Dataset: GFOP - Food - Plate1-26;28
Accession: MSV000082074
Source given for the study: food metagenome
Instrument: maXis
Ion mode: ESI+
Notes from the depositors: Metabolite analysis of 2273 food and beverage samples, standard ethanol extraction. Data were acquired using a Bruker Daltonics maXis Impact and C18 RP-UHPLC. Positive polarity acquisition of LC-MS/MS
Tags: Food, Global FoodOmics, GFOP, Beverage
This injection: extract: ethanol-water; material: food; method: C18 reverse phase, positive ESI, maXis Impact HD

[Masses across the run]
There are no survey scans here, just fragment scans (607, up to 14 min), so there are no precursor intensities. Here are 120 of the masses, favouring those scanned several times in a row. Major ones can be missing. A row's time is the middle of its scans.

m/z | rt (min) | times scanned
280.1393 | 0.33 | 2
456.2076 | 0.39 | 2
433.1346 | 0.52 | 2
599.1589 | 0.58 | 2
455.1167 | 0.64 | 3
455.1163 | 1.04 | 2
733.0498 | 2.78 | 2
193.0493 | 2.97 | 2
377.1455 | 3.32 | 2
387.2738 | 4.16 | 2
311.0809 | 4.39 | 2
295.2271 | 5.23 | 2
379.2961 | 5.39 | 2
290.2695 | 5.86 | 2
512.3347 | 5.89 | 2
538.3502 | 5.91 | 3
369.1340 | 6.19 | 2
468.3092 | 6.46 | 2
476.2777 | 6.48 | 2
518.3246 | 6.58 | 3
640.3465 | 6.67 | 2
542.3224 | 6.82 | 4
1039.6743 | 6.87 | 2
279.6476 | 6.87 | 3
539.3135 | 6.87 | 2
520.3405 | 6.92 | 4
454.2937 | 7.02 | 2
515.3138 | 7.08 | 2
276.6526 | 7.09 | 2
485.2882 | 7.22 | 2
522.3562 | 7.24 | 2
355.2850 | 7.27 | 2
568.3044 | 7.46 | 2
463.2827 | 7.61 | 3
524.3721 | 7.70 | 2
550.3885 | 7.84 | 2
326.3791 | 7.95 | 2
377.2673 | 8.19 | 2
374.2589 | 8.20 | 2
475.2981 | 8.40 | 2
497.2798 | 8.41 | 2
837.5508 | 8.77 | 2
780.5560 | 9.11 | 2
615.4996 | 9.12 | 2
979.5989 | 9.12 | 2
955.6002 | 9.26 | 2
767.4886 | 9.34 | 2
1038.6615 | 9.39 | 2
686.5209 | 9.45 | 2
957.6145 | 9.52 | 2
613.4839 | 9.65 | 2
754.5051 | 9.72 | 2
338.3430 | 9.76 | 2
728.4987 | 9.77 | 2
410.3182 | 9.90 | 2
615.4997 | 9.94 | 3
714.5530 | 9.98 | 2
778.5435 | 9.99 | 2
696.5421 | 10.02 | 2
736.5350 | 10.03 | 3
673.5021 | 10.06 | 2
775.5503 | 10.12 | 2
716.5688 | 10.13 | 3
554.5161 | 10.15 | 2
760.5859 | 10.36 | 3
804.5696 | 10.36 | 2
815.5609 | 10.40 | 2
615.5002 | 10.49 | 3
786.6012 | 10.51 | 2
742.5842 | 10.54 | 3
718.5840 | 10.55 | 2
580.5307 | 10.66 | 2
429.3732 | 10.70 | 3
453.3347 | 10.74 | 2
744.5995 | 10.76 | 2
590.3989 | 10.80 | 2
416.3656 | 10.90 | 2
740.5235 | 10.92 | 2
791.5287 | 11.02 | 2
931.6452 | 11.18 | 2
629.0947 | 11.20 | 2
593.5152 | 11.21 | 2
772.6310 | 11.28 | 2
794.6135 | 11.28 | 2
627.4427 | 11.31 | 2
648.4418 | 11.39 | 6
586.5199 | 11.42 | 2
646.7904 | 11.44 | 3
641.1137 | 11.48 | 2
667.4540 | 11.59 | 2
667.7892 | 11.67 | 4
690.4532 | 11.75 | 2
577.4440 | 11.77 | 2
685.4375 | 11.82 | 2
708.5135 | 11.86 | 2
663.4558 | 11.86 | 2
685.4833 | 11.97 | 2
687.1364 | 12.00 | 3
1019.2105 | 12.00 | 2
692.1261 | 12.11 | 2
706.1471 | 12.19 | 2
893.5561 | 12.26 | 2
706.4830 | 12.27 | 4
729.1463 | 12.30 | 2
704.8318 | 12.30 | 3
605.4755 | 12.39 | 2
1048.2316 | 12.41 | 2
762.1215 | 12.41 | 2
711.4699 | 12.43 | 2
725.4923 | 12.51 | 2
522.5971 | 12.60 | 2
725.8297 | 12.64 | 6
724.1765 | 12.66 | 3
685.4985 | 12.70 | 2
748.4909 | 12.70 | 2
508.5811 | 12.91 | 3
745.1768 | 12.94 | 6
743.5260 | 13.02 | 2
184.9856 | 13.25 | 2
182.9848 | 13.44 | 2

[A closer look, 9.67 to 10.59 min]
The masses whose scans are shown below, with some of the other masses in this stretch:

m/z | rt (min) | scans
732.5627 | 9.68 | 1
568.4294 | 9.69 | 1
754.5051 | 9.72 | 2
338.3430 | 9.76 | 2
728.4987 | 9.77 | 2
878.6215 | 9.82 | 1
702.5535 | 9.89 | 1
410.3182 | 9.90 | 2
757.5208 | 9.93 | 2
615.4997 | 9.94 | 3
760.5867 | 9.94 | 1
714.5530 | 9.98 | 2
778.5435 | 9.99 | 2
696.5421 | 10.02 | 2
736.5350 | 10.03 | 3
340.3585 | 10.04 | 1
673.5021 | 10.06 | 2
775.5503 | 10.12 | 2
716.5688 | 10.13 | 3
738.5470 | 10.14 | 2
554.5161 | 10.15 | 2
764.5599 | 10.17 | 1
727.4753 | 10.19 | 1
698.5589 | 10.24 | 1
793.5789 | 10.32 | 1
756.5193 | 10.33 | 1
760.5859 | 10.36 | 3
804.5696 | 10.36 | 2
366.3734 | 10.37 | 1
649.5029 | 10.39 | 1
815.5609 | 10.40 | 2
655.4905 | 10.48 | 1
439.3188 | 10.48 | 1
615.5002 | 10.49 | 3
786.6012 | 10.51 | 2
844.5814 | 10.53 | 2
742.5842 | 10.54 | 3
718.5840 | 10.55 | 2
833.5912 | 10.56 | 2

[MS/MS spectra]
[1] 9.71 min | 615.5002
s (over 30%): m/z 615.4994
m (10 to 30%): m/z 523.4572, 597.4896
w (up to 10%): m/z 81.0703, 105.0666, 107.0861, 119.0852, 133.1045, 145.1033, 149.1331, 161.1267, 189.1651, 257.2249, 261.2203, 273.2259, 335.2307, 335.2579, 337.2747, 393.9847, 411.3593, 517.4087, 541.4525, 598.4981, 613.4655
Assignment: C39H67O5+; most likely C39H66O5 as [M+H]+. No structure assigned.

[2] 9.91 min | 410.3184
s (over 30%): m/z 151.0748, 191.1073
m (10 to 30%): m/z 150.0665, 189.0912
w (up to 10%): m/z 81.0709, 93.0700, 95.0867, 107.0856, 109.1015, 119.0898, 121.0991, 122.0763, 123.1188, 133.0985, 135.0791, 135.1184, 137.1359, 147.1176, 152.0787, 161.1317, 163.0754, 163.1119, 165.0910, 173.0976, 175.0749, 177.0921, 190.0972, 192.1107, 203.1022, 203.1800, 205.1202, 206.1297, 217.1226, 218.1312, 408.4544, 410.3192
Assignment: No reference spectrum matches. Ranked ion formulas (unconfirmed): C24H45NO2P+ 0.12. Low-mass fragments fit 109.1015 C8H13+, 107.0856 C8H11+, 93.0700 C7H9+.

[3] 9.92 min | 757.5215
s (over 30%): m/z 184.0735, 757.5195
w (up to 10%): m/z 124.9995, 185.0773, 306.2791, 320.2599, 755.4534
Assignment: Tentative composition C41H75NO9P+. Likely class: Glycerophospholipids. The selected precursor is its M+1 isotope peak.

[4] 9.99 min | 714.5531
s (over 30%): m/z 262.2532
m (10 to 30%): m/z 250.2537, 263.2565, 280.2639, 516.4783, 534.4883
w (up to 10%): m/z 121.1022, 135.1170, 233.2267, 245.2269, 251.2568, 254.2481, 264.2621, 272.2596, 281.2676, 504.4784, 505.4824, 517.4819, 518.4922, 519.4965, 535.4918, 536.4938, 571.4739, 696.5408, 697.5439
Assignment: Tentatively the lipid HexCer 34:2;O3 (C40H75NO9, [M+H]+).
Annotated peaks: 233.2267: C17H29+; 250.2537: C17H32N+; 262.2532: C18H32N+; 272.2596: C16H34NO2+; 280.2639: C18H34NO+; 504.4784: C33H62NO2+; 516.4783: C34H62NO2+; 518.4922: C34H64NO2+; 534.4883: C34H64NO3+; 696.5408: C40H74NO8+ (loss of H2O)

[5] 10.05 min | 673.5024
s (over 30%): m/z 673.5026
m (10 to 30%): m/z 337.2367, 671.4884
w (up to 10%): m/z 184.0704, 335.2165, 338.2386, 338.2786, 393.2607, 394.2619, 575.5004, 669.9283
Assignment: Tentative composition C39H70NaO7+.

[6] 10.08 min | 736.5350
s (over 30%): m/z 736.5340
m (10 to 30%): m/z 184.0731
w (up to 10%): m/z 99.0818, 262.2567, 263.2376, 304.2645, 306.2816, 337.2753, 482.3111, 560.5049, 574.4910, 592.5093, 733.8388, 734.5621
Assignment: Comes out with scan 4, and together they fit one molecule, C40H75NO9, as [M+H]+ there and [M+Na]+ here. From this scan alone: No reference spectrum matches. Ranked ion formulas (unconfirmed): C40H75NNaO9+ 0.34.

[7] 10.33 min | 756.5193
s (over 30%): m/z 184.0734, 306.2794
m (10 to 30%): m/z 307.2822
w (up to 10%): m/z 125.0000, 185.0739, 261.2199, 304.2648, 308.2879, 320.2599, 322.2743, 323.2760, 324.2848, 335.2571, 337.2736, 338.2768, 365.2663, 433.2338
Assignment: Tentative composition C41H75NO9P+.
Annotated peaks: 184.0734: C5H15NO4P+; 306.2794: C20H36NO+; 322.2743: C20H36NO2+; 337.2736: C21H37O3+
Structure candidates for C41H74NO9P [M+H]+, most likely first: CCCCCC=CCC=CCCCCCCCC(=O)NCCOP(=O)(O)OCC(COC(C)=O)OC(=O)CCCCC=CCCCCCCCCC, p=0.13; CCCCCC=CCC=CCCCCCCCC(=O)NCCOP(=O)(O)OCC(COC(=O)CCCCC=CCCCCCCCCC)OC(C)=O, p=0.07; CCCCC=CCCCCCCCC(=O)OC(COC(=O)CCC)COP(=O)(O)OCCNC(=O)CCCCCCCC=CCC=CCCCCC, p=0.07; CCCCC=CCCCCCCCC(=O)OCC(COP(=O)(O)OCCNC(=O)CCCCCCCC=CCC=CCCCCC)OC(=O)CCC, p=0.03; none of these, p=0.70

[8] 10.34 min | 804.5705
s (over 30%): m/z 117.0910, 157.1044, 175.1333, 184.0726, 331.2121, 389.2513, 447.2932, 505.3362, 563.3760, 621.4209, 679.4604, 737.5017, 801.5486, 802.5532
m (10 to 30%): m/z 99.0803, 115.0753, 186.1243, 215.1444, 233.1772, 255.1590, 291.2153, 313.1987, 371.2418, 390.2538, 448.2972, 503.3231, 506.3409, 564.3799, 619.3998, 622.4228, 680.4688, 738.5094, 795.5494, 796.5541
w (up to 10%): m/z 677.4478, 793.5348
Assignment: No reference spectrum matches. No confident formula. Low-mass fragments fit 117.0910 C6H13O2+.

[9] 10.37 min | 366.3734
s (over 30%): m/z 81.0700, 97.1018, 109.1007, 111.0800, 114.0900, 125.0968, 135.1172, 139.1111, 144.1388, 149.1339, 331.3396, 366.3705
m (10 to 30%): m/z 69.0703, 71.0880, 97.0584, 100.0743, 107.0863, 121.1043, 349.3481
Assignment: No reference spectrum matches. No confident formula. Low-mass fragments fit 144.1388 C8H18NO+, 135.1172 C10H15+, 125.0968 C8H13O+, 109.1007 C8H13+, 107.0863 C8H11+, 97.1018 C7H13+, 81.0700 C6H9+, 69.0703 C5H9+.

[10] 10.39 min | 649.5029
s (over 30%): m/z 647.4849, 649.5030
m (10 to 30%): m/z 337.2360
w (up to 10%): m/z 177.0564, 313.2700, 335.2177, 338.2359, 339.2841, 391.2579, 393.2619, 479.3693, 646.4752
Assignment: Tentative composition C37H70NaO7+.

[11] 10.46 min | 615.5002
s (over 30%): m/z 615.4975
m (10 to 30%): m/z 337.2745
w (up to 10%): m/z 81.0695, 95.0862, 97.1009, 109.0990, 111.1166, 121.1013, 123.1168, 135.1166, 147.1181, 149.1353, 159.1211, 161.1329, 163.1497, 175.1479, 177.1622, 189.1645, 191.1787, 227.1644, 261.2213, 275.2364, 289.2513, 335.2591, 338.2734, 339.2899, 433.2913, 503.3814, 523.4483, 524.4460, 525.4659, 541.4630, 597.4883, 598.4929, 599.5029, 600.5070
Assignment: C39H67O5+; most likely C39H66O5 as [M+H]+. No structure assigned.
Annotated peaks: 81.0695: C6H9+; 95.0862: C7H11+; 97.1009: C7H13+; 111.1166: C8H15+; 121.1013: C9H13+; 123.1168: C9H15+; 135.1166: C10H15+; 161.1329: C12H17+; 175.1479: C13H19+; 189.1645: C14H21+; 191.1787: C14H23+; 227.1644: C13H23O3+; 261.2213: C18H29O+; 275.2364: C19H31O+; 289.2513: C20H33O+; 335.2591: C21H35O3+; 337.2745: C21H37O3+; 339.2899: C21H39O3+; 525.4659: C36H61O2+ (loss of C3H6O3); 541.4630: C36H61O3+ (loss of C3H6O2); 597.4883: C39H65O4+ (loss of H2O); 598.4929: C39H66O4+•; 615.4975: C39H67O5+ precursor

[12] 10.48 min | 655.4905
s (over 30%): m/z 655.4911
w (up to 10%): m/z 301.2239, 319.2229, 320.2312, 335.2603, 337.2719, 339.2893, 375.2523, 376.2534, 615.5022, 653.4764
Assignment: C39H68NaO6+; most likely C39H68O6 as [M+Na]+. No structure assigned. Likely class: Glycerolipids.
Annotated peaks: 337.2719: C19H38NaO3+; 339.2893: C21H39O3+; 655.4911: C39H68NaO6+ precursor

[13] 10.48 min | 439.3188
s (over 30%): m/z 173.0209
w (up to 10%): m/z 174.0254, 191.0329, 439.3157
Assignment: C27H44NaO3+; most likely C27H44O3 as [M+Na]+. No structure assigned. Another ion of the same compound would help confirm this.
Annotated peaks: 173.0209: C8H6NaO3+; 439.3157: C27H44NaO3+ precursor

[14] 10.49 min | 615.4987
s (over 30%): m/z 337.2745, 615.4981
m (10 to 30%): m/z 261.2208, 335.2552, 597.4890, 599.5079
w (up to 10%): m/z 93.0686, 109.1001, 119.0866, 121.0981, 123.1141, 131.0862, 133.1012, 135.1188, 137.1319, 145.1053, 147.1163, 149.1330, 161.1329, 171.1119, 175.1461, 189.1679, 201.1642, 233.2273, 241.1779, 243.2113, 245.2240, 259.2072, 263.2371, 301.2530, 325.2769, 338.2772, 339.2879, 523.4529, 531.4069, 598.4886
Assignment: Tentative composition C39H67O5+.
Annotated peaks: 131.0862: C10H11+; 133.1012: C10H13+; 137.1319: C10H17+; 147.1163: C11H15+; 149.1330: C11H17+; 161.1329: C12H17+; 201.1642: C15H21+; 233.2273: C17H29+; 243.2113: C18H27+; 261.2208: C18H29O+; 263.2371: C18H31O+; 301.2530: C21H33O+; 337.2745: C21H37O3+; 339.2879: C21H39O3+; 523.4529: C36H59O2+ (loss of C3H8O3); 531.4069: C33H55O5+ (loss of C6H12); 597.4890: C39H65O4+ (loss of H2O); 615.4981: C39H67O5+ precursor

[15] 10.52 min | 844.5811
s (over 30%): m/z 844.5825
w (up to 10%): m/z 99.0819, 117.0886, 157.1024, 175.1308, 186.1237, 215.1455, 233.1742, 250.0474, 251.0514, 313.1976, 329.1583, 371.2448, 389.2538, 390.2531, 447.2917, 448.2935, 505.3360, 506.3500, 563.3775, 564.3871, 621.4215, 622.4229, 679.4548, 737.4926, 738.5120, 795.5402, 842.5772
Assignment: Tentative composition C47H84NNaO8P+. Another ion of the same compound would help confirm this.

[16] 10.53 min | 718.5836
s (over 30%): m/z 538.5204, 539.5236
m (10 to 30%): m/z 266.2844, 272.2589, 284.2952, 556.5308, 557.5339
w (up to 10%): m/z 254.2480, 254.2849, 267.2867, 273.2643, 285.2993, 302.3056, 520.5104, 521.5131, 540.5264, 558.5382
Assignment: Likely the lipid HexCer 34:0;O3 (C40H79NO9, [M+H]+).
Annotated peaks: 266.2844: C18H36N+; 272.2589: C16H34NO2+; 284.2952: C18H38NO+; 520.5104: C34H66NO2+; 538.5204: C34H68NO3+; 556.5308: C34H70NO4+

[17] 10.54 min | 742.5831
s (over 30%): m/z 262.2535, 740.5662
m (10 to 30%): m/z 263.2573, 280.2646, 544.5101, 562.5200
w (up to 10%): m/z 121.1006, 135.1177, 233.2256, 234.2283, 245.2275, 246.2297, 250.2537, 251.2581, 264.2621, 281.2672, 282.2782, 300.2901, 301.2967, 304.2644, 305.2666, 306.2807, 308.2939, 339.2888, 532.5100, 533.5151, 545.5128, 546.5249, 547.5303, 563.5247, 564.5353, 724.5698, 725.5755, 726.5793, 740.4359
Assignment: Composition C42H80NO9+; not identified further. Likely class: Sphingolipids.
Annotated peaks: 245.2275: C18H29+; 250.2537: C17H32N+; 262.2535: C18H32N+; 280.2646: C18H34NO+; 300.2901: C18H38NO2+; 304.2644: C20H34NO+; 308.2939: C20H38NO+; 532.5100: C35H66NO2+; 544.5101: C36H66NO2+; 546.5249: C36H68NO2+; 562.5200: C36H68NO3+; 724.5698: C42H78NO8+ (loss of H2O)

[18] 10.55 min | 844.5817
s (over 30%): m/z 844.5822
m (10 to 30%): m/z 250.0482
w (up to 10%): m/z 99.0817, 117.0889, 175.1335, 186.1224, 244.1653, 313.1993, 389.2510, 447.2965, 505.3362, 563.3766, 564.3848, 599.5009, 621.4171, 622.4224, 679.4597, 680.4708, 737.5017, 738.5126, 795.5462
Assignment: Tentative composition C49H83NO8P+.
Annotated peaks: 175.1335: C9H19O3+; 250.0482: C8H13NO6P+; 599.5009: C39H67O4+; 844.5822: C49H83NO8P+ precursor

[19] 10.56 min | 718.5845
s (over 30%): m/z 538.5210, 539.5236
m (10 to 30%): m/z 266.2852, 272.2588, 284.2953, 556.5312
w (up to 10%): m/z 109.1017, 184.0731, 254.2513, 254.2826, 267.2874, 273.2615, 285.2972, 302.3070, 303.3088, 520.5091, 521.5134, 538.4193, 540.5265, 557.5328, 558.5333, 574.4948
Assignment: Likely the lipid HexCer 34:0;O3 (C40H79NO9, [M+H]+).
Annotated peaks: 266.2852: C18H36N+; 272.2588: C16H34NO2+; 284.2953: C18H38NO+; 520.5091: C34H66NO2+; 538.5210: C34H68NO3+; 556.5312: C34H70NO4+

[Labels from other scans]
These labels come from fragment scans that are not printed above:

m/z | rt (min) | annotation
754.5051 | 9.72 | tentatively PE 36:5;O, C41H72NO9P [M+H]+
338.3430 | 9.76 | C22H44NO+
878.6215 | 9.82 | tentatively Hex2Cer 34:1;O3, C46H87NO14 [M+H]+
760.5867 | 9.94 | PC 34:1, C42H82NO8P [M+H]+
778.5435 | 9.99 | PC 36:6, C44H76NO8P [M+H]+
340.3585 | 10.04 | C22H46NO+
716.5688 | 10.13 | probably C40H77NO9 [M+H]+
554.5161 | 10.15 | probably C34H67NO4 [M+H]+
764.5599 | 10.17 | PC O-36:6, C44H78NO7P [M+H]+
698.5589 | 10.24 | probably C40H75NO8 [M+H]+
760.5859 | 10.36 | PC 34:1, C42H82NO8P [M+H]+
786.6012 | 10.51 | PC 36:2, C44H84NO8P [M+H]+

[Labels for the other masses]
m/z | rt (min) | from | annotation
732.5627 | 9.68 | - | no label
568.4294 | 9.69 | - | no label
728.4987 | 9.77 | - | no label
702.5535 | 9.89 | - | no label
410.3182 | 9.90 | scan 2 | no label
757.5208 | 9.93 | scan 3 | perhaps an isotope peak of C41H75NO9P+
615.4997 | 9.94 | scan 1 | probably C39H66O5 [M+H]+
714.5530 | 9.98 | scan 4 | tentatively HexCer 34:2;O3, C40H75NO9 [M+H]+
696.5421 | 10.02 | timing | probably [M+H-H2O]+ of the molecule that gives 714.5530 (tentatively HexCer 34:2;O3)
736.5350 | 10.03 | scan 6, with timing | probably [M+Na]+ of the molecule that gives 714.5530 (tentatively HexCer 34:2;O3)
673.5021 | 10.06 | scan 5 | tentatively C39H70NaO7+
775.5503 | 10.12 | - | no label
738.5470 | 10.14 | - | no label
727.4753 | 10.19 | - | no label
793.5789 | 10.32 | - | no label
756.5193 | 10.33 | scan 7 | tentatively C41H75NO9P+
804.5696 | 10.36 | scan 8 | no label
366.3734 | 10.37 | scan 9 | no label
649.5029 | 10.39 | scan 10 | tentatively C37H70NaO7+
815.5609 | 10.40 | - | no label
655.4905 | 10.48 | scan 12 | probably C39H68O6 [M+Na]+
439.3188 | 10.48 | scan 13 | probably C27H44O3 [M+Na]+
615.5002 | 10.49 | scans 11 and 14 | probably C39H66O5 [M+H]+
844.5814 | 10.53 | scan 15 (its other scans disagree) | tentatively C47H84NNaO8P+
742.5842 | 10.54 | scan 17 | C42H80NO9+
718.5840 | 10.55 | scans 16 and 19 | likely HexCer 34:0;O3, C40H79NO9 [M+H]+
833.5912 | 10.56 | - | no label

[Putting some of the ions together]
- At 9.98 min, 3 masses probably come from one molecule, tentatively HexCer 34:2;O3 (C40H75NO9): 714.5530 [M+H]+, 736.5350 [M+Na]+ and 696.5421 [M+H-H2O]+.